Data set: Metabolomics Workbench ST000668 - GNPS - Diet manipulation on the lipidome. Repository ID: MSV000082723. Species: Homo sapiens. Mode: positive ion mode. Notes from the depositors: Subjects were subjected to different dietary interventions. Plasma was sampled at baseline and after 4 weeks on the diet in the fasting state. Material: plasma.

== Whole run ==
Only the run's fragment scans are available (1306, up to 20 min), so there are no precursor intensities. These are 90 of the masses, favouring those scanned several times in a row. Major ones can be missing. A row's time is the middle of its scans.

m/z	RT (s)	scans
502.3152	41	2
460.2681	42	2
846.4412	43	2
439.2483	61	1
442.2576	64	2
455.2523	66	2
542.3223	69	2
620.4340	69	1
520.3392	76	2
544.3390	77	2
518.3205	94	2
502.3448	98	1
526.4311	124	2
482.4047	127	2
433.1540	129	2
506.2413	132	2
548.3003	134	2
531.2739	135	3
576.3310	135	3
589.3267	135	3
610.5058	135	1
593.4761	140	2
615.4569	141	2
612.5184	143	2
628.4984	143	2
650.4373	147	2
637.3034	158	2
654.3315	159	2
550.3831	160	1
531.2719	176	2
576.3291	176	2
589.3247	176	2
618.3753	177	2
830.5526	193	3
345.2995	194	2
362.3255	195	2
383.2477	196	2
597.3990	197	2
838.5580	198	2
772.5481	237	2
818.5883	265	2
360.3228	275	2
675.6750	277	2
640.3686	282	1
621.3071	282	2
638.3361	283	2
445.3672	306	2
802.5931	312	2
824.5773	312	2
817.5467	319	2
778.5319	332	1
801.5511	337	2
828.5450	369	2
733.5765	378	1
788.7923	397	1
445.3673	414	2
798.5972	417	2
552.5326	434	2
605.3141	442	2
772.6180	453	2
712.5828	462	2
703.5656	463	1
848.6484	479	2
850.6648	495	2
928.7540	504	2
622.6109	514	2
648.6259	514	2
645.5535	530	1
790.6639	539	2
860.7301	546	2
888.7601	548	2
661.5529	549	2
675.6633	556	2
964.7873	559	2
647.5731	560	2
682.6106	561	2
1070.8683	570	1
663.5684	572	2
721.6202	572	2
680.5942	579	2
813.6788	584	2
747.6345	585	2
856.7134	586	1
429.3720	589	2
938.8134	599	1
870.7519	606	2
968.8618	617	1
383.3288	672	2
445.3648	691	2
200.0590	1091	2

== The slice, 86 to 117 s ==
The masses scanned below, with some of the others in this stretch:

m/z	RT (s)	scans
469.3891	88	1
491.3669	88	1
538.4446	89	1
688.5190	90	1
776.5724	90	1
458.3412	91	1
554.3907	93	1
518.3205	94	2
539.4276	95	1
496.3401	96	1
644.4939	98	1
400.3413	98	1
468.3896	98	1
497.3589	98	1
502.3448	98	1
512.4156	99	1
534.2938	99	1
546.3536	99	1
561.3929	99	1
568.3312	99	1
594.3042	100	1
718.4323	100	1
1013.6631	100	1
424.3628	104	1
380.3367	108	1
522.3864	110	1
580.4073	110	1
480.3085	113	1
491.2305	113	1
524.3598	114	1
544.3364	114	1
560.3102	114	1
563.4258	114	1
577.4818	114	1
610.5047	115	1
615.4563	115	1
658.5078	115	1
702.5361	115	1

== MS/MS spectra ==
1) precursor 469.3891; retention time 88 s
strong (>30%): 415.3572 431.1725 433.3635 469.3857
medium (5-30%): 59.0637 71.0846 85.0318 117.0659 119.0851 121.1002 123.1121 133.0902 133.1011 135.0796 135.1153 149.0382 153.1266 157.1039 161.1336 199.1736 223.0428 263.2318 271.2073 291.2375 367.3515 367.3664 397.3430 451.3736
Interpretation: Precursor loses 3 H2O to 415.3572. Ion formula probably C28H53O5+. This scan alone may not settle the call.

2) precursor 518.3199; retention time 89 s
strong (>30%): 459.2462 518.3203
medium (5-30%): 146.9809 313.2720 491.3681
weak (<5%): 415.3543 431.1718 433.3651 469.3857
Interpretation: Precursor loses C3H9N to 459.2462. Assigned product ions: 459.2462 C21H41NaO7P+, 313.2720 C19H37O3+, 146.9809 C2H5NaO4P+. Tentatively the lipid LPC 16:0 (C24H50NO7P, [M+Na]+). Confidence 0.60.

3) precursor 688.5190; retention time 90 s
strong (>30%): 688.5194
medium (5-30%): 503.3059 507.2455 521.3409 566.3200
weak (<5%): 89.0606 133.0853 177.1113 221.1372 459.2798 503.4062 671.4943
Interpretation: Assigned ions: 671.4943 C34H71O12+, 503.3059 C22H47O12+, 177.1113 C8H17O4+, 133.0853 C6H13O3+. Likely formula C34H70O12 ([M+NH4]+, ion C34H74NO12+).

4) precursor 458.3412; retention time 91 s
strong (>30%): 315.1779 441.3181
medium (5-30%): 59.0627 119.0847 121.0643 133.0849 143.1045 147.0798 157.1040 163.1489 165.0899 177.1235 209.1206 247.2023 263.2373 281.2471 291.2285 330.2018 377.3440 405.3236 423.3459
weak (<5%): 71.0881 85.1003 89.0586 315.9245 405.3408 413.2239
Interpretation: By mass alone: 163.1489 C12H19+, 119.0847 C9H11+.

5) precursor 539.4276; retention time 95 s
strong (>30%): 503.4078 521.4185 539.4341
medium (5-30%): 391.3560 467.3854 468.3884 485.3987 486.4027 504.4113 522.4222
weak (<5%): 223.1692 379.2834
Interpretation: Precursor loses H2O to 521.4185, 2 H2O to 503.4078. Assigned product ions: 521.4185 C32H57O5+, 503.4078 C32H55O4+, 485.3987 C32H53O3+, 391.3560 C26H47O2+. Likely formula C32H58O6 ([M+H]+, ion C32H59O6+). Confidence 0.73.
Possible structures for C32H58O6 [M+H]+ (probability): 0.11 13,20-dioxodotriacontanedioic acid, O=C(O)CCCCCCCCCCCC(=O)CCCCCCC(=O)CCCCCCCCCCCC(=O)O; 0.89 none of these

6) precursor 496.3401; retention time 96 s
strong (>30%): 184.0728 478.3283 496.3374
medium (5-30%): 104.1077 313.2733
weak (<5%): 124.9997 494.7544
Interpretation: Comes out with scan 2, and the two masses fit one molecule, C24H50NO7P, as [M+Na]+ there and [M+H]+ here. lysophosphatidylcholine; LPC 16:0; C24H50NO7P; [M+H]+.

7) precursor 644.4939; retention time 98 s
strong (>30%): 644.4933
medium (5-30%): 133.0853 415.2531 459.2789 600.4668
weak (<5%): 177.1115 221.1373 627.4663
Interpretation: Precursor loses NH3 to 627.4663. Assigned product ions: 459.2789 C20H43O11+, 415.2531 C18H39O10+. Likely formula C32H66O11 ([M+NH4]+, ion C32H70NO11+). Confidence 0.80.
Possible structures for C32H66O11 [M+NH4]+ (probability): 0.49 CCCCCCCCCCCCOCCOCCOCCOCCOCCOCCOCCOCCOCCOCCO; 0.51 none of these

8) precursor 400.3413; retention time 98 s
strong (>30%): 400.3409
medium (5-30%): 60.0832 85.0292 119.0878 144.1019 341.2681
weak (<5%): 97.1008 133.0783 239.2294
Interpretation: [M+H]+ of CAR 16:0, C23H45NO4 (rule-based lipid annotation).

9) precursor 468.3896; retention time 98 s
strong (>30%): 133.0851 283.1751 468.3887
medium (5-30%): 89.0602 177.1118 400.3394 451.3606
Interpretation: Fragments: 400.3394 C23H46NO4+, 283.1751 C12H27O7+. Ion formula C24H54NO7+; adduct and structure open. Confidence 1.00. Likely class: Organooxygen compounds.

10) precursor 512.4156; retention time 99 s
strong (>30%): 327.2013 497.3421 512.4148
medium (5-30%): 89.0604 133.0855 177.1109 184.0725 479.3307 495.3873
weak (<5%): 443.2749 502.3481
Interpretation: Fragment formulas: 495.3873 C26H55O8+, 327.2013 C14H31O8+, 177.1109 C8H17O4+, 133.0855 C6H13O3+. Likely formula C26H54O8 ([M+NH4]+, ion C26H58NO8+). Confidence 0.92. Likely class: Organooxygen compounds.
Possible structures for C26H54O8 [M+NH4]+ (probability): 0.18 Dodecylheptaglycol, CCCCCCCCCCCCOCCOCCOCCOCCOCCOCCOCCO; 0.07 CCCCCCCCCCC(C)OCCOCCOCCOCCOCCOCCOCCO (in silico); 0.06 CCCCCCCC(CCCC)OCCOCCOCCOCCOCCOCCOCCO; 0.69 none of these

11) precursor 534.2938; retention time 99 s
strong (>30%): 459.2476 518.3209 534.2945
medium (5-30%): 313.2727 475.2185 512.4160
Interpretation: Elutes with scan 6, and the two masses fit one molecule, C24H50NO7P, as [M+H]+ there and [M+K]+ here. So this ion is probably C24H50KNO7P+.

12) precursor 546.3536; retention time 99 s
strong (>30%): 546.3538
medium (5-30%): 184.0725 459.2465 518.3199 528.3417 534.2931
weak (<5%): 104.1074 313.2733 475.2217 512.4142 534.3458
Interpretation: Peaks explained: 528.3417 C28H51NO6P+, 518.3199 C26H49NO7P+, 184.0725 C5H15NO4P+, 104.1074 C5H14NO+. LPC 20:3, C28H52NO7P, [M+H]+; lysophosphatidylcholine by its class-specific fragments.

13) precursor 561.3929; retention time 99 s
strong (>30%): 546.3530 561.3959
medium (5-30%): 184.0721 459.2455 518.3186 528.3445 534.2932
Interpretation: Ion formula probably C28H58NaO9+. This scan alone may not settle the call. Some main peaks are unassigned, so the spectrum may be mixed.

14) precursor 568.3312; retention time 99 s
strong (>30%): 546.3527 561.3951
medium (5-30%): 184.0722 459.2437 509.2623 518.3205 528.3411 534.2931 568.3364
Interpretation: Elutes with scan 12, and together they fit one molecule, C28H52NO7P, as [M+H]+ there and [M+Na]+ here. So this ion is probably C28H52NNaO7P+.

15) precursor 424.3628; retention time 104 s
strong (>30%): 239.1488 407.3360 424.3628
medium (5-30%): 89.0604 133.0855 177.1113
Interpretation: Precursor loses NH3 to 407.3360. Peaks explained: 407.3360 C22H47O6+, 239.1488 C10H23O6+. Likely Laureth-5, CCCCCCCCCCCCOCCOCCOCCOCCOCCO or a close isomer (C22H46O6, [M+NH4]+). Confidence 0.78. Likely class: Organooxygen compounds.

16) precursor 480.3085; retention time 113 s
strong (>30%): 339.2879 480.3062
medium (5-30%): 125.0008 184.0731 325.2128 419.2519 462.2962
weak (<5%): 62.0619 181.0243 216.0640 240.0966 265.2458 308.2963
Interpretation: Assigned ions: 462.2962 C23H45NO6P+, 339.2879 C21H39O3+, 325.2128 C15H34O5P+, 308.2963 C20H38NO+, 184.0731 C5H15NO4P+. Ion formula C23H47NO7P+; adduct and structure open. Confidence 1.00. Likely class: Glycerophospholipids.

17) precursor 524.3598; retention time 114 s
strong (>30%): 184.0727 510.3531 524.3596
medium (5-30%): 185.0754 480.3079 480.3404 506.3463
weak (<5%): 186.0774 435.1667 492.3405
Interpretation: Ion formula probably C26H53NO7P+. What was isolated is the M+2 isotope of that ion. Confidence 0.83.

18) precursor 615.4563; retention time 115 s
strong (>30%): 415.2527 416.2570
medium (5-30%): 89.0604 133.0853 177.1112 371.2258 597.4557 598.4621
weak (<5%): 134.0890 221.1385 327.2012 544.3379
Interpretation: Ion formula probably C36H64NaO6+. This ion alone may not settle the call.

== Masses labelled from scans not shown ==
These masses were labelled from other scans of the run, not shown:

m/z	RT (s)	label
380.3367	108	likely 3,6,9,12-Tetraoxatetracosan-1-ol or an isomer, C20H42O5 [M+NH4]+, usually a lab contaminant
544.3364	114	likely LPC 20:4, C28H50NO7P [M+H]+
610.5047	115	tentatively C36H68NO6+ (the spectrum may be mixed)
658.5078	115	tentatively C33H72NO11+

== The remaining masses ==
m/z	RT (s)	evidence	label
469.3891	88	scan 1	tentatively C28H53O5+
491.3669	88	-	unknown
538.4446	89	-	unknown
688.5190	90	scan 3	probably C34H70O12 [M+NH4]+
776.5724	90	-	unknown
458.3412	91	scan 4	unknown
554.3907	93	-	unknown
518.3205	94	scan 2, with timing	probably [M+Na]+ of the molecule that gives 496.3401 (LPC 16:0)
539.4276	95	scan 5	probably C32H58O6 [M+H]+
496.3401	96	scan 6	LPC 16:0, C24H50NO7P [M+H]+
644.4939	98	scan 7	probably C32H66O11 [M+NH4]+
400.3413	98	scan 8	CAR 16:0, C23H45NO4 [M+H]+
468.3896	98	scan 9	C24H54NO7+
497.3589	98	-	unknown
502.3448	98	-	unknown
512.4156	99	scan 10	probably C26H54O8 [M+NH4]+
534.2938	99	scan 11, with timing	probably [M+K]+ of the molecule that gives 496.3401 (LPC 16:0)
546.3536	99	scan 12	LPC 20:3, C28H52NO7P [M+H]+
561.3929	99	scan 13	tentatively C28H58NaO9+ (the spectrum may be mixed)
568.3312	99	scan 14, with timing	probably [M+Na]+ of the molecule that gives 546.3536 (LPC 20:3)
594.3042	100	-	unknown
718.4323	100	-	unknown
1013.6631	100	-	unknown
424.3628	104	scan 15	likely Laureth-5 or an isomer, C22H46O6 [M+NH4]+, usually a lab contaminant
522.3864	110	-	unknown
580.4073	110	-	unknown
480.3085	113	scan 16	C23H47NO7P+
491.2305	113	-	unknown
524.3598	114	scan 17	perhaps an isotope peak of C26H53NO7P+
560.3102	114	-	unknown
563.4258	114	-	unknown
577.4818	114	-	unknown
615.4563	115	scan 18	tentatively C36H64NaO6+
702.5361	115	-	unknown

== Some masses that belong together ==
- At 96 s, 3 masses probably come from one molecule, LPC 16:0 (C24H50NO7P): 496.3401 [M+H]+, 518.3205 [M+Na]+ and 534.2938 [M+K]+.
- At 99 s, 2 masses probably come from one molecule, LPC 20:3 (C28H52NO7P): 546.3536 [M+H]+ and 568.3312 [M+Na]+.